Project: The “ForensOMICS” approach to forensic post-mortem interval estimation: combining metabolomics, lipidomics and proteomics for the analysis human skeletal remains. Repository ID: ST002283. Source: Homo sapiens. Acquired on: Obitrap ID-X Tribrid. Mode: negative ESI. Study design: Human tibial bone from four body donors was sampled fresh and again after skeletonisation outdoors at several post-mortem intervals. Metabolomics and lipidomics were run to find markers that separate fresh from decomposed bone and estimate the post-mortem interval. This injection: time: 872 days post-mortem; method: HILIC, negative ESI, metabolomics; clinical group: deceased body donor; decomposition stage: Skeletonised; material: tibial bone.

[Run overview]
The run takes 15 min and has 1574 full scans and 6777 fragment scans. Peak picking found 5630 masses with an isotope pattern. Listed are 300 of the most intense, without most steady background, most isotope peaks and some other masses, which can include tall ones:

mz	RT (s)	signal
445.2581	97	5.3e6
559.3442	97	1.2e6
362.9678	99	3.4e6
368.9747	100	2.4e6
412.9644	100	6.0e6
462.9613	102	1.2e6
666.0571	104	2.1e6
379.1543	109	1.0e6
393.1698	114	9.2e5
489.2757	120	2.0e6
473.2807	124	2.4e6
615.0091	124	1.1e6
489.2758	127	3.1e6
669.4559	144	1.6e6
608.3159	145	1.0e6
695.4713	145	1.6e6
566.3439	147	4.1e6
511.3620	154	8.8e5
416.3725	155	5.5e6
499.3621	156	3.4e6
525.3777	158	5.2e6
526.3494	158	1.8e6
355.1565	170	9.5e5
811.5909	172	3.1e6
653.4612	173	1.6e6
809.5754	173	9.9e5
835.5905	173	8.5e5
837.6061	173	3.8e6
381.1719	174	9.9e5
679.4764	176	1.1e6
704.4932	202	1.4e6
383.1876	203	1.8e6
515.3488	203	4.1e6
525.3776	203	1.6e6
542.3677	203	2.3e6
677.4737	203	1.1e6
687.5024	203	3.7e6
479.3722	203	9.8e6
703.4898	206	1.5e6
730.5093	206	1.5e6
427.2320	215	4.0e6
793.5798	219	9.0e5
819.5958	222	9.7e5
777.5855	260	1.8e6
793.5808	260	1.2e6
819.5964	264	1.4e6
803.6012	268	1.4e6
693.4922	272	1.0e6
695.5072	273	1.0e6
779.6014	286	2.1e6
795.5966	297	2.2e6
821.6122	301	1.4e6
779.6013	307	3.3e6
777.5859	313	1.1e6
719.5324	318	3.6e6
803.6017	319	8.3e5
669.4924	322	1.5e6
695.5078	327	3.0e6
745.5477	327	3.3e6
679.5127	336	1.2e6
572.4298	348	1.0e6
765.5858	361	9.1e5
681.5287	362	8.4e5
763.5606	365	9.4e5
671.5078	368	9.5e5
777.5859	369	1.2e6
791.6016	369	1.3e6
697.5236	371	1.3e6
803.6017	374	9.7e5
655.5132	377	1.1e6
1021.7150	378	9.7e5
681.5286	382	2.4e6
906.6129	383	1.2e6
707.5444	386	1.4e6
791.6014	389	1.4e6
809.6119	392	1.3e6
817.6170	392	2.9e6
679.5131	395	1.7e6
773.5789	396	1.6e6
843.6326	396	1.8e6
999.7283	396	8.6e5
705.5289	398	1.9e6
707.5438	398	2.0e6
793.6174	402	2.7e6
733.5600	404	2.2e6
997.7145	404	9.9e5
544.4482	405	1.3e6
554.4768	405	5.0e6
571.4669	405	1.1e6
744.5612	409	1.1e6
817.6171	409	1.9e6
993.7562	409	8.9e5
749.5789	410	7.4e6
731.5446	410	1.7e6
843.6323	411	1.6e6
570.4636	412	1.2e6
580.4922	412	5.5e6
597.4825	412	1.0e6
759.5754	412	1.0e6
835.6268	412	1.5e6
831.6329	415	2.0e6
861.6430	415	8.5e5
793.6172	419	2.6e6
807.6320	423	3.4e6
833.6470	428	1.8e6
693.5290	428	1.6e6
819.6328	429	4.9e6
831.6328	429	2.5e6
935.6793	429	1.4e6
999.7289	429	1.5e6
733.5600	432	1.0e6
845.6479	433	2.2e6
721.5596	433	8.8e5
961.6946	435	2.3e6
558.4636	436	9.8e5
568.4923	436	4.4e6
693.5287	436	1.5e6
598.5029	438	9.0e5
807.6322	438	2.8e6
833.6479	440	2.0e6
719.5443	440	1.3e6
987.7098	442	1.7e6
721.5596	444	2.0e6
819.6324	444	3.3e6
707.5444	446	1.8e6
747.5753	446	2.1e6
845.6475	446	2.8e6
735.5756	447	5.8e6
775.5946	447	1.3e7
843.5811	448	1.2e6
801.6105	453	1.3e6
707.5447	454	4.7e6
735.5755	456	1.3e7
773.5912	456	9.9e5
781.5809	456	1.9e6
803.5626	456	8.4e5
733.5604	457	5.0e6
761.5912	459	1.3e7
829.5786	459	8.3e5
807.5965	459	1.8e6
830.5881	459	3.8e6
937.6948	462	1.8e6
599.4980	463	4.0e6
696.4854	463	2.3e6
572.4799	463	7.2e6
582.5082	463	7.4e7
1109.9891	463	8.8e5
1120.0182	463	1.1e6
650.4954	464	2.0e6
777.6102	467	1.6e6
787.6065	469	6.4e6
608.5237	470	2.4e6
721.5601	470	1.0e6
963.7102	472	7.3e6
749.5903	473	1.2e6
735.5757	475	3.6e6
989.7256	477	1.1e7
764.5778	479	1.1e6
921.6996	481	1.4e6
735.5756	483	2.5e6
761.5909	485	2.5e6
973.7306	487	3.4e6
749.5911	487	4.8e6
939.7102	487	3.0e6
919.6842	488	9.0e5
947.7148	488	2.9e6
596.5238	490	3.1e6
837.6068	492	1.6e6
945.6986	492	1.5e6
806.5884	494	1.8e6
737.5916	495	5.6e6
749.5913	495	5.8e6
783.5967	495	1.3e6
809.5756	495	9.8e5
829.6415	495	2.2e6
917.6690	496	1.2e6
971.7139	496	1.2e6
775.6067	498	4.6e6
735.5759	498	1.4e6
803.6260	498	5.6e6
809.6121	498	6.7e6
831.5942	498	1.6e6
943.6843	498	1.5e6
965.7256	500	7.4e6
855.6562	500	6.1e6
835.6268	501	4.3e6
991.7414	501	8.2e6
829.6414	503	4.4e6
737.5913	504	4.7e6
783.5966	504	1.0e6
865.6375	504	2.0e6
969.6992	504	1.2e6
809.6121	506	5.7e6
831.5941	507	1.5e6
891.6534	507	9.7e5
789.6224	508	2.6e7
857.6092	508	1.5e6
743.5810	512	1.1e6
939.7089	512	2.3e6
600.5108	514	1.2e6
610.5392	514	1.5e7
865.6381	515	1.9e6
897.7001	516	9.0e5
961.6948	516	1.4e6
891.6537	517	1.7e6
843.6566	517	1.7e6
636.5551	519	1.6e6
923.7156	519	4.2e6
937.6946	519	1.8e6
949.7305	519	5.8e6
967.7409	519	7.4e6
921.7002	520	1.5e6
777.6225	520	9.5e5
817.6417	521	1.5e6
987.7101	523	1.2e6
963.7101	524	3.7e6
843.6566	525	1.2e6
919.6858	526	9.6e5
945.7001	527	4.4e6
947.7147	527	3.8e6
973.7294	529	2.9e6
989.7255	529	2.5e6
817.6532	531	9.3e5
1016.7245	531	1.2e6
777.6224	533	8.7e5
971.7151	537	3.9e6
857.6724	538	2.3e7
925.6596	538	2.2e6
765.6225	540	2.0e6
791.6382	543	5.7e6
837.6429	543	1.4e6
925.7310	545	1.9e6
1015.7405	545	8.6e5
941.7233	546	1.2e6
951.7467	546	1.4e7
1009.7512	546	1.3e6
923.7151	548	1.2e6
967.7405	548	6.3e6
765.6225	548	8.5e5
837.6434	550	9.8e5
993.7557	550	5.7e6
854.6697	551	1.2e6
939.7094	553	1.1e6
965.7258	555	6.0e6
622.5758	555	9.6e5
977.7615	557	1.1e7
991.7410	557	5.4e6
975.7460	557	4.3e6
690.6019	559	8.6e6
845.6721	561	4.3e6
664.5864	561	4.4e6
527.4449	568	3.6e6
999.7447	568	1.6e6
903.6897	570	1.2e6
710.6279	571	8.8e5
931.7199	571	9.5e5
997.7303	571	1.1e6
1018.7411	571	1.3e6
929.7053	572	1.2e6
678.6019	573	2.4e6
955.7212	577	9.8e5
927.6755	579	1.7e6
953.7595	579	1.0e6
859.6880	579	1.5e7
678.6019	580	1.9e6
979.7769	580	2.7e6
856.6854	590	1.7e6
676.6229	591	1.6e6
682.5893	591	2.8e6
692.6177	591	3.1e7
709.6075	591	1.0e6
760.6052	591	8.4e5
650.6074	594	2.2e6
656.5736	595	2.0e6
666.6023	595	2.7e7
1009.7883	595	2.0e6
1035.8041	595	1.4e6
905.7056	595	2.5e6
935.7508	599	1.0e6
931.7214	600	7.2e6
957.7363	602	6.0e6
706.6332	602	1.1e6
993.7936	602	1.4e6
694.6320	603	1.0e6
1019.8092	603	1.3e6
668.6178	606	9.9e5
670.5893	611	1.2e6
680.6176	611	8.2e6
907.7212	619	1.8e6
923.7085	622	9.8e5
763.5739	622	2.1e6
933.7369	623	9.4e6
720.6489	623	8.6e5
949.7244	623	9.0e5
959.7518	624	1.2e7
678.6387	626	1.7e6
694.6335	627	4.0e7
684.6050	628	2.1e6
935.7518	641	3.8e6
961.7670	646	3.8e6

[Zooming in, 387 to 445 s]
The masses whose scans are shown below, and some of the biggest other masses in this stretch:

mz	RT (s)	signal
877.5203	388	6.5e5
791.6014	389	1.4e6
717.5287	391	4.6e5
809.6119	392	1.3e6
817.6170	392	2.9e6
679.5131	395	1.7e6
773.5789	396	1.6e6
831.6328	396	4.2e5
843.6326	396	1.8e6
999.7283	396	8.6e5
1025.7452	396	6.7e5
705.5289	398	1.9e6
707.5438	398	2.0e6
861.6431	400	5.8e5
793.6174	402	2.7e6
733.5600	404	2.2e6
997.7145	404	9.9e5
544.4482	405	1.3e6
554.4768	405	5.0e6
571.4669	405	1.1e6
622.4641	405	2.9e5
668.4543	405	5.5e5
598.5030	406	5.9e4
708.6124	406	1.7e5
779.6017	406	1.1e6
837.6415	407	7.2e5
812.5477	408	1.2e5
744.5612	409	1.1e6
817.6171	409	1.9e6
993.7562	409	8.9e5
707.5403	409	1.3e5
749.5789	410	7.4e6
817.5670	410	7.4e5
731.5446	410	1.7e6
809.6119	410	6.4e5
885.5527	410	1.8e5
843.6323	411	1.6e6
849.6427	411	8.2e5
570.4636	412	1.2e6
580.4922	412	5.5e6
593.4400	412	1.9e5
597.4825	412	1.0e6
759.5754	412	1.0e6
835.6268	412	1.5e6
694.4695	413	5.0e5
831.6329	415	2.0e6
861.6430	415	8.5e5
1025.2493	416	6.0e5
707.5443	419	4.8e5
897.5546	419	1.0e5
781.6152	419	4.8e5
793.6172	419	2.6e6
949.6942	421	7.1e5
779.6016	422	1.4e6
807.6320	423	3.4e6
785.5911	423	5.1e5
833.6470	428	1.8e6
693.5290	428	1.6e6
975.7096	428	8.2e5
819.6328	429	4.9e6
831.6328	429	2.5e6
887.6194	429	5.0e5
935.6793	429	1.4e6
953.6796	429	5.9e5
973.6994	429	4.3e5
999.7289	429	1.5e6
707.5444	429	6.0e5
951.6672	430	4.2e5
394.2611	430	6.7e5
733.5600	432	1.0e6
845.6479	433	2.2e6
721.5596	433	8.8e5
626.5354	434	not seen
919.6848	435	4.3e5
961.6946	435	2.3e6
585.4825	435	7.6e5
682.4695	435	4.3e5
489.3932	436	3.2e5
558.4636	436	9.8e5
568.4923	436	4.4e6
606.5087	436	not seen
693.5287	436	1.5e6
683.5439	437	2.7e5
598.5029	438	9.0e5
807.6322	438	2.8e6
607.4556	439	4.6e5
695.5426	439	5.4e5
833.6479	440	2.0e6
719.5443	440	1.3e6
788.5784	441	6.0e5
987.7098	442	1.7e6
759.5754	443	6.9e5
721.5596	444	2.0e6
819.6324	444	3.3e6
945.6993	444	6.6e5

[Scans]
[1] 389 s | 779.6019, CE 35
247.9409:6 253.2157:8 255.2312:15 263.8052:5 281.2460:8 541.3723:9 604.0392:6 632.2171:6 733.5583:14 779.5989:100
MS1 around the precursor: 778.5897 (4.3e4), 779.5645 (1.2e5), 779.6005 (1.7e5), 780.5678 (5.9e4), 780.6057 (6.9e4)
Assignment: Losses from the precursor: C2H6O to 733.5583. Ion formula probably C46H83O9-.

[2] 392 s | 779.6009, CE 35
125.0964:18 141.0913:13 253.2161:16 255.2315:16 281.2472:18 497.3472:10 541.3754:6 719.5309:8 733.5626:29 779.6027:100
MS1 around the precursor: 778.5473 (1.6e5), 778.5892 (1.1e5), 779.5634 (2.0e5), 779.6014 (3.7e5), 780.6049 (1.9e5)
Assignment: Losses from the precursor: C2H6O to 733.5626. Ion formula probably C46H83O9-.

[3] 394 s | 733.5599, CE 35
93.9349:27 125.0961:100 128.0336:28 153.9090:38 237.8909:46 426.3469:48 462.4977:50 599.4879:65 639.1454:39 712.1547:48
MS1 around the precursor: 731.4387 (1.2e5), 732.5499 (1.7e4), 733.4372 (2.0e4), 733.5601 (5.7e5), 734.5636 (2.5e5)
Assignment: Ion formula probably C44H77O8-. This scan alone may not settle the call.

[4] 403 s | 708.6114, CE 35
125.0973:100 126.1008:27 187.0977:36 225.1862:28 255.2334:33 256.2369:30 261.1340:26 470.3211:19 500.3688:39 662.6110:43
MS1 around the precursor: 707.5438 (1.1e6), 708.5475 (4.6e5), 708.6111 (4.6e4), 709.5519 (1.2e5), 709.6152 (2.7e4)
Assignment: A weak lead: Cer 42:2;O3, C42H81NO4, [M+HCOO]-. This scan alone may not settle the call. (p = 0.67) The spectrum may be mixed.

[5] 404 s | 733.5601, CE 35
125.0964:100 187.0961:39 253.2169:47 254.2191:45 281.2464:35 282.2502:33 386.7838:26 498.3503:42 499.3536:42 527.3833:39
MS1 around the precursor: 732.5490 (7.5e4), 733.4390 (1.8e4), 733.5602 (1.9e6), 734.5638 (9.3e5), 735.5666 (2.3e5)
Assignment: Ion formula probably C44H77O8-.

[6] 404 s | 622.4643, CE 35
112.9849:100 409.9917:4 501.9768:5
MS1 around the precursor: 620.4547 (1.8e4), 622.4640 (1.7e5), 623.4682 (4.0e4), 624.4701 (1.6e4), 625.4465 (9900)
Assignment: Ion formula probably C34H65NNaO7-. This ion alone may not settle the call. (p = 0.89)

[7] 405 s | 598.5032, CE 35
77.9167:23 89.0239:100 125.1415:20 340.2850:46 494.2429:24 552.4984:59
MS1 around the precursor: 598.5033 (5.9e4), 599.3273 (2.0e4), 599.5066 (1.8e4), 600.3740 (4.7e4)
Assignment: Composition C35H68NO6-; not identified further. (p = 0.97) Class: Sphingolipids.

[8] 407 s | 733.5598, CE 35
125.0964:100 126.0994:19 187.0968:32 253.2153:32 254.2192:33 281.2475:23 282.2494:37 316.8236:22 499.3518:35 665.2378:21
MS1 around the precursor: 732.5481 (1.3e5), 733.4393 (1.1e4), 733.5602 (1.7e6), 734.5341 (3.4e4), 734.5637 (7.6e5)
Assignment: Ion formula probably C44H77O8-.

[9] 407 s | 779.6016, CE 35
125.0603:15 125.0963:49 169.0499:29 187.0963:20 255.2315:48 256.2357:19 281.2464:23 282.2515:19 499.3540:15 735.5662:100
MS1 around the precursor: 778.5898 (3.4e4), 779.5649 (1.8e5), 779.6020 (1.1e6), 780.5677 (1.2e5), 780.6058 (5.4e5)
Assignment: Ion formula probably C46H83O9-. This scan alone may not settle the call. Some main peaks are unassigned, so the spectrum may be mixed.

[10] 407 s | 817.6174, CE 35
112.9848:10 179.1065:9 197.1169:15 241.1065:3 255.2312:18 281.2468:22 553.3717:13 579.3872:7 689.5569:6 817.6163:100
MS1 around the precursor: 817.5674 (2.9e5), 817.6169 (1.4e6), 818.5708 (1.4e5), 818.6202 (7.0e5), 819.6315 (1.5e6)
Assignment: Ion formula probably C49H85O9-.

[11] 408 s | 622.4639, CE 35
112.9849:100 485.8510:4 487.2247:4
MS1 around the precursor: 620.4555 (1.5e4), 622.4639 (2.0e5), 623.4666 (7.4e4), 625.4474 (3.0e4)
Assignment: Ion formula probably C34H65NNaO7-. This ion alone may not settle the call. (p = 0.89)

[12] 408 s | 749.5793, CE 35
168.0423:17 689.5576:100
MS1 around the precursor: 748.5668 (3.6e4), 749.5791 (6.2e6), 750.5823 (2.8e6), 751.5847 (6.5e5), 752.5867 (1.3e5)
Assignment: Losses from the precursor: C2H4O2 to 689.5576. Likely the lipid SM 34:0;O2 (C39H81N2O6P, [M+HCOO]-). (p = 0.74)

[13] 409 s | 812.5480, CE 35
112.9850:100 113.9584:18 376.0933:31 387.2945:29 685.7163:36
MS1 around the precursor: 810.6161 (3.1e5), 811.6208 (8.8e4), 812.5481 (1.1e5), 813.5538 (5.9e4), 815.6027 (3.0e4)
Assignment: Ion formula probably C42H79NNaO12-. This ion alone may not settle the call. (p = 0.59)

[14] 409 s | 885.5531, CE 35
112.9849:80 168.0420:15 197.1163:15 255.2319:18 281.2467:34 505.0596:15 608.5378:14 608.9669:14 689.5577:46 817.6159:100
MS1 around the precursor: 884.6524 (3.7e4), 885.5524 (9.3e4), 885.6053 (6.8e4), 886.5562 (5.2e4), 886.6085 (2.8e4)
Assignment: Ion formula probably C47H82O13P-. This scan alone may not settle the call. Some main peaks are unassigned, so the spectrum may be mixed.

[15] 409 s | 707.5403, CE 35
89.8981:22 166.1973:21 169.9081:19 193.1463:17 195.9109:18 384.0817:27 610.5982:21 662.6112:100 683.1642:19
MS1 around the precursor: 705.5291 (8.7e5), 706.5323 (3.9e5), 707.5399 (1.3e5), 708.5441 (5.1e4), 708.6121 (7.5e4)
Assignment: Composition C42H75O8-; not identified further. This scan alone may not settle the call. Some main peaks are unassigned, so the spectrum may be mixed.

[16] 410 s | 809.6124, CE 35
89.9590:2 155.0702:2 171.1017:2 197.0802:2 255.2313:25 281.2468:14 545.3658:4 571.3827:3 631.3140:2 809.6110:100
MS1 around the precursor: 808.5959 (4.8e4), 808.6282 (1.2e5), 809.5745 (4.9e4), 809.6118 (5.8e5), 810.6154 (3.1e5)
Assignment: Ion formula probably C47H85O10-. (p = 0.83)

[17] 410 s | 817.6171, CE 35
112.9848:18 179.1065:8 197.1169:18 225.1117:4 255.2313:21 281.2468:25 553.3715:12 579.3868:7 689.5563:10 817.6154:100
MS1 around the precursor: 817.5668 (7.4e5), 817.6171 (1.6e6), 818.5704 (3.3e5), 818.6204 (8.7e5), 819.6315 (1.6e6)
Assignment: Ion formula probably C49H85O9-.

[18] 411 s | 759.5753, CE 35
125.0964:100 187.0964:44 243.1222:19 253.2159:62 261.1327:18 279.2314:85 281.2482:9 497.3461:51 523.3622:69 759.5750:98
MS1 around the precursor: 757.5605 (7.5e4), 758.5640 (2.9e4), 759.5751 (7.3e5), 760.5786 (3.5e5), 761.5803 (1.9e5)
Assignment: Ion formula probably C46H79O8-.

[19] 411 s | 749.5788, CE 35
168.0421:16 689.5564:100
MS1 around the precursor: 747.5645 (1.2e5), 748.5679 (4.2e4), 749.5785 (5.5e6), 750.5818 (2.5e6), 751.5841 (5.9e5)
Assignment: Losses from the precursor: C2H4O2 to 689.5564. Likely the lipid SM 34:0;O2 (C39H81N2O6P, [M+HCOO]-). (p = 0.74)

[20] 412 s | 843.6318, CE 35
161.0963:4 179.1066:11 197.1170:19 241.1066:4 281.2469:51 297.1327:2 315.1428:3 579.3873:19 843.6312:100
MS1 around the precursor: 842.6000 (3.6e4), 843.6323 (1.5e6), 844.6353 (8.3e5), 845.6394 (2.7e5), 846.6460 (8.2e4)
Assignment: Ion formula probably C51H87O9-.

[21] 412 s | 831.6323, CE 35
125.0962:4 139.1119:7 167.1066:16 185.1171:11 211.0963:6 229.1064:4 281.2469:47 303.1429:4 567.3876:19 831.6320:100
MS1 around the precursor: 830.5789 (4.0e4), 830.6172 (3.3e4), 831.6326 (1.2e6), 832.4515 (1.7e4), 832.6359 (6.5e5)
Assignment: Ion formula probably C50H87O9-.

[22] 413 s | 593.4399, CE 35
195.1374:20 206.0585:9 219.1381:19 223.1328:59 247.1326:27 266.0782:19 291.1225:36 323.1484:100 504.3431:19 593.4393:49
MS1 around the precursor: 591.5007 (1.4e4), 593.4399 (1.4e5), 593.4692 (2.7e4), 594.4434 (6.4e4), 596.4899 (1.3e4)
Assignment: Likely formula C35H62O7 ([M-H]-, ion C35H61O7-). (p = 0.73)

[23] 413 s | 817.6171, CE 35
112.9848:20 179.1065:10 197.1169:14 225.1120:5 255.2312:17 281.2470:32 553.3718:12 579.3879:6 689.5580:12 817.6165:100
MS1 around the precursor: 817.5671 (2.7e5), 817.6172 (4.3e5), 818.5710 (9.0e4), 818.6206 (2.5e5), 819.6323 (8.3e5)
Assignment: Ion formula probably C49H85O9-.

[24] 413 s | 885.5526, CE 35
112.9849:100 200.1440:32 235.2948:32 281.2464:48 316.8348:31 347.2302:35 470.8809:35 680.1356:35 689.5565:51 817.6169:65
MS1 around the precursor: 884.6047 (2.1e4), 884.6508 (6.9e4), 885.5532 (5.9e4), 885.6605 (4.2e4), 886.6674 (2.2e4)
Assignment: Ion formula probably C47H82O13P-. This scan alone may not settle the call. Some main peaks are unassigned, so the spectrum may be mixed.

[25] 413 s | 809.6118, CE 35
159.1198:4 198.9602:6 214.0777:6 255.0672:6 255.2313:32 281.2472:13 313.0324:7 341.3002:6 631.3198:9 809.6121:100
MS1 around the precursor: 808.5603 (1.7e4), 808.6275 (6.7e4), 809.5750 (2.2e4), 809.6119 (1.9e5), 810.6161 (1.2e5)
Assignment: Ion formula probably C47H85O10-. This scan alone may not settle the call. (p = 0.81)

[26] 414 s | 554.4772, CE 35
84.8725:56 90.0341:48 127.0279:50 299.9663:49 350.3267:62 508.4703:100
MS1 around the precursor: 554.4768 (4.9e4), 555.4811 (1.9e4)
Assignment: Losses from the precursor: CH2O2 to 508.4703. Ion formula probably C33H64NO5-. (p = 0.65)

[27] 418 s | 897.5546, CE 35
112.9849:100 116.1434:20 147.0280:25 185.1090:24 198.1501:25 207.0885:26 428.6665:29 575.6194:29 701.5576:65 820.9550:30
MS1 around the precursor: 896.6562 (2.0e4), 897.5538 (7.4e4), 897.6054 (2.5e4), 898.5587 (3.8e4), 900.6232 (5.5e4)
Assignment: No annotation.

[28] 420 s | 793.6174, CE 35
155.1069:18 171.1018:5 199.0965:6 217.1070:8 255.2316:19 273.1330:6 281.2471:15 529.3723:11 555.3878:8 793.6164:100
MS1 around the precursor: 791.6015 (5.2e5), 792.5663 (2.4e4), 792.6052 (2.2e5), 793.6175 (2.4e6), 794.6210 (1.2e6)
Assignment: Ion formula probably C47H85O9-.

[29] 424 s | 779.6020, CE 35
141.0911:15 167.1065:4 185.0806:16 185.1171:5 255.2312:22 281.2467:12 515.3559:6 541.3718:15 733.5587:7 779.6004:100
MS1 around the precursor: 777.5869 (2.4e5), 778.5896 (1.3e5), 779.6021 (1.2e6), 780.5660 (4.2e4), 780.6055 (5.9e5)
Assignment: Losses from the precursor: C2H6O to 733.5587. Ion formula probably C46H83O9-.

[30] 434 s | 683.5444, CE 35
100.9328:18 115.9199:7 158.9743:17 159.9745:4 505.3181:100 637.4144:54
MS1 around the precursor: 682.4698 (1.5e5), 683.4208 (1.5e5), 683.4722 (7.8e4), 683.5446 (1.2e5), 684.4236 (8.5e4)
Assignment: Ion formula probably C40H75O8-. Some main peaks are unassigned, so the spectrum may be mixed. The spectrum may be mixed.

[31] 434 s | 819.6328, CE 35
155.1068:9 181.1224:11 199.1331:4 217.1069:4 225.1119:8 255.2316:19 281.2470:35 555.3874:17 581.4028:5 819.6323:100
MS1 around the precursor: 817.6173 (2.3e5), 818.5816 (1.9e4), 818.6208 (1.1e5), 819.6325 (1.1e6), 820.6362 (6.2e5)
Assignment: Ion formula probably C49H87O9-.

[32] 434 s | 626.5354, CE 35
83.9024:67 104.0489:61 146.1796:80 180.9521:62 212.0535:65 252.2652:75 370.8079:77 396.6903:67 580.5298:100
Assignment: Losses from the precursor: CH2O2 to 580.5298. Ion formula probably C37H72NO6-. Some main peaks are unassigned, so the spectrum may be mixed.

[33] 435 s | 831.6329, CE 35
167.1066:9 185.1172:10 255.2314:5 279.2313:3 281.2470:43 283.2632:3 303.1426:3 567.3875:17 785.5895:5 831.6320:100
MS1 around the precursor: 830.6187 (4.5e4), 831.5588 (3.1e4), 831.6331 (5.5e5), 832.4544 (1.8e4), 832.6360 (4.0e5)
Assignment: Losses from the precursor: C2H6O to 785.5895. Ion formula probably C50H87O9-.

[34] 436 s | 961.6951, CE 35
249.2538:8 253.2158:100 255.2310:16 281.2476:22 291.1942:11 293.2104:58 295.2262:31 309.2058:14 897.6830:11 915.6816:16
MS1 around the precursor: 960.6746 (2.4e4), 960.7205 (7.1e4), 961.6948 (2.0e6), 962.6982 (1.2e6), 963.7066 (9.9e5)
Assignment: Losses from the precursor: CH2O2 to 915.6816, CH2O2 + H2O to 897.6830.

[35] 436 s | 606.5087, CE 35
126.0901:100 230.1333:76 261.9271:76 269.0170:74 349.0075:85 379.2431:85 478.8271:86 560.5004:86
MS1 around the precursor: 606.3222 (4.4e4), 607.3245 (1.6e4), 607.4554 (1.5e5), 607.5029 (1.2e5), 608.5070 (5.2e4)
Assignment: Losses from the precursor: CH2O2 to 560.5004. Ion formula probably C37H68NO5-. Some main peaks are unassigned, so the spectrum may be mixed.

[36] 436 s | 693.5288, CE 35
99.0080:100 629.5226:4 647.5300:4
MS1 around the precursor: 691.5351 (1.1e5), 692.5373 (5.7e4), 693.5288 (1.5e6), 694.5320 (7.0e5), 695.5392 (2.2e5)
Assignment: Likely formula C41H74O8 ([M-H]-, ion C41H73O8-). (p = 0.86) Class: Glycerolipids. This scan alone may not settle the call.

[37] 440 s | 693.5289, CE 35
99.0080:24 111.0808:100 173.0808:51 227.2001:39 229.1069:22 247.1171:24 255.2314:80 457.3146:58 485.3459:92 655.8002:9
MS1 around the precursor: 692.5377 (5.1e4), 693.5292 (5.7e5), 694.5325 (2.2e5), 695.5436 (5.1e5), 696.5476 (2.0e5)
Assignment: Likely formula C41H74O8 ([M-H]-, ion C41H73O8-). (p = 0.92) Class: Glycerolipids.

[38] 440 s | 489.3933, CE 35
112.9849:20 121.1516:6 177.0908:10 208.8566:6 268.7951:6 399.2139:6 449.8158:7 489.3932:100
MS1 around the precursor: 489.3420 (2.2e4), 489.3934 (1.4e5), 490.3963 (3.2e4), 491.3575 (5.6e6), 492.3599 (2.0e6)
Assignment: Composition C31H53O4-; not identified further. This scan alone may not settle the call.

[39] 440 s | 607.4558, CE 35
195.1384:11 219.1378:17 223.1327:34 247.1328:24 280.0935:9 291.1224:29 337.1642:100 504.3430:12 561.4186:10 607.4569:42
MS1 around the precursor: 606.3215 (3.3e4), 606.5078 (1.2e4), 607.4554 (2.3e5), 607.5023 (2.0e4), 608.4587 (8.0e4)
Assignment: Likely formula C36H64O7 ([M-H]-, ion C36H63O7-). (p = 0.87)

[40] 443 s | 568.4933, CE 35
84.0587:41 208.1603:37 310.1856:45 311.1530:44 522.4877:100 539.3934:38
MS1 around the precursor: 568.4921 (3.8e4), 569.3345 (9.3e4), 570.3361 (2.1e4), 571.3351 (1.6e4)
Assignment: Losses from the precursor: CH2O2 to 522.4877. Ion formula probably C34H66NO5-.

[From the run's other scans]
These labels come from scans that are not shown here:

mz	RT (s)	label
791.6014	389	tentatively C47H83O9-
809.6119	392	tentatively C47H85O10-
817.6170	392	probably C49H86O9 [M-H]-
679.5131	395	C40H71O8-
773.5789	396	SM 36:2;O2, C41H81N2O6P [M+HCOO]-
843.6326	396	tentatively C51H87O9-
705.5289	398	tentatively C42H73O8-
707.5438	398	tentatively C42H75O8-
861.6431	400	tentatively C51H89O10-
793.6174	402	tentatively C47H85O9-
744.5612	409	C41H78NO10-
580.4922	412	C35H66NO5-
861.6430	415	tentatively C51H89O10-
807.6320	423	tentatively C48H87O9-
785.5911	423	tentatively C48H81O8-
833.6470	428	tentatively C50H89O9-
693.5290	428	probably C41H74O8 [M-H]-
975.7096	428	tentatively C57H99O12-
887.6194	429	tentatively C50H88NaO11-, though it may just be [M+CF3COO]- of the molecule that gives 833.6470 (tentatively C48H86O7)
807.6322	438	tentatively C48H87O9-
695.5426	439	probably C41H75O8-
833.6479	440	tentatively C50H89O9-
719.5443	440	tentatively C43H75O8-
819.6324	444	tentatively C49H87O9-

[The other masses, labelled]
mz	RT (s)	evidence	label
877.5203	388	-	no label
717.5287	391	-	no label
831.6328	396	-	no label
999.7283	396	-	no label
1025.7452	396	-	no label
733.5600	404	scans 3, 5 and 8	tentatively C44H77O8-
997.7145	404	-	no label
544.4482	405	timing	probably [M+Cl]- of the molecule that gives 554.4768 (tentatively C32H63NO3)
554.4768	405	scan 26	tentatively C33H64NO5-, which with 544.4482, 571.4669 and 622.4641 fits [M+HCOO]- of C32H63NO3
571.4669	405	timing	probably [M+NO3]- of the molecule that gives 554.4768 (tentatively C32H63NO3)
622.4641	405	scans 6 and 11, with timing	probably [M+HCOO+HCOONa]- of the molecule that gives 554.4768 (tentatively C32H63NO3)
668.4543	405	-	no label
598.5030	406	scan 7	C35H68NO6-
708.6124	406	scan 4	tentatively Cer 42:2;O3, C42H81NO4 [M+HCOO]- (the spectrum may be mixed)
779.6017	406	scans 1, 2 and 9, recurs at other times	tentatively C46H83O9- (perhaps background, or a peak's tail)
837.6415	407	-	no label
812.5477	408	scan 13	tentatively C42H79NNaO12-
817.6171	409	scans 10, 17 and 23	tentatively C49H85O9-
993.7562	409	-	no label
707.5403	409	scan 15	probably C42H75O8- (the spectrum may be mixed)
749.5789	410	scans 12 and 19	likely SM 34:0;O2, C39H81N2O6P [M+HCOO]-
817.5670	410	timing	probably [M+HCOO+HCOONa]- of the molecule that gives 749.5789 (likely SM 34:0;O2)
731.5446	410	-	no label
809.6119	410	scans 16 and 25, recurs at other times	tentatively C47H85O10- (perhaps background, or a peak's tail)
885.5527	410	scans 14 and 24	tentatively C47H82O13P- (the spectrum may be mixed)
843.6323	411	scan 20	tentatively C51H87O9-
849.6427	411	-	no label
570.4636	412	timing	probably [M+Cl]- of the molecule that gives 580.4922 (C34H65NO3)
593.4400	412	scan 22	probably C35H62O7 [M-H]-
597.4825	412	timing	probably [M+NO3]- of the molecule that gives 580.4922 (C34H65NO3)
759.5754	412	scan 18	tentatively C46H79O8-
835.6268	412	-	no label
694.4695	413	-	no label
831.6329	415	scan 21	tentatively C50H87O9-
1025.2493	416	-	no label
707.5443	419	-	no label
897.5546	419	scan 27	no label
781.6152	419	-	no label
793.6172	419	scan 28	tentatively C47H85O9-
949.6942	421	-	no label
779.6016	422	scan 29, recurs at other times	tentatively C46H83O9- (perhaps background, or a peak's tail)
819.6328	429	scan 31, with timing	probably [M+HCOO]- of the molecule that gives 833.6470 (tentatively C48H86O7)
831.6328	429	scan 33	tentatively C50H87O9-
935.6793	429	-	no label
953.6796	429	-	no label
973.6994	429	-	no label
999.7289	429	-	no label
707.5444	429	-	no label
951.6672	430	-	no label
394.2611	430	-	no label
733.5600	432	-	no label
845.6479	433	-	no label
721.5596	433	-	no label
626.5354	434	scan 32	tentatively C37H72NO6- (the spectrum may be mixed) (not in the survey scan, so doubtful)
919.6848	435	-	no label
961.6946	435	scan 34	no label
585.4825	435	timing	probably [M+NO3]- of the molecule that gives 568.4923 (tentatively C33H65NO3)
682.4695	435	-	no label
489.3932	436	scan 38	probably C31H53O4-
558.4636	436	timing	probably [M+Cl]- of the molecule that gives 568.4923 (tentatively C33H65NO3)
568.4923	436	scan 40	tentatively C34H66NO5-, which with 558.4636 and 585.4825 fits [M+HCOO]- of C33H65NO3
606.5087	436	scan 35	tentatively C37H68NO5- (the spectrum may be mixed) (not in the survey scan, so doubtful)
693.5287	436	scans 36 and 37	probably C41H74O8 [M-H]-
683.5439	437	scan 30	tentatively C40H75O8- (the spectrum may be mixed)
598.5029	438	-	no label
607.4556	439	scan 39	probably C36H64O7 [M-H]-
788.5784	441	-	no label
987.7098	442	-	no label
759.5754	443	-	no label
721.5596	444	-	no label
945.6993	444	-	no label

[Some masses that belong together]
- At 405 s, 4 masses probably come from one molecule, C32H63NO3: 554.4768 [M+HCOO]-, 544.4482 [M+Cl]-, 571.4669 [M+NO3]- and 622.4641 [M+HCOO+HCOONa]-.
- At 410 s, 2 masses probably come from one molecule, likely SM 34:0;O2 (C39H81N2O6P): 749.5789 [M+HCOO]- and 817.5670 [M+HCOO+HCOONa]-.
- At 412 s, 3 masses probably come from one molecule, C34H65NO3: 580.4922 [M+HCOO]-, 570.4636 [M+Cl]- and 597.4825 [M+NO3]-.
- At 428 s, 2 masses probably come from one molecule, C48H86O7: 833.6470 [M+CH3COO]- and 819.6328 [M+HCOO]-.
- At 436 s, 3 masses probably come from one molecule, C33H65NO3: 568.4923 [M+HCOO]-, 558.4636 [M+Cl]- and 585.4825 [M+NO3]-.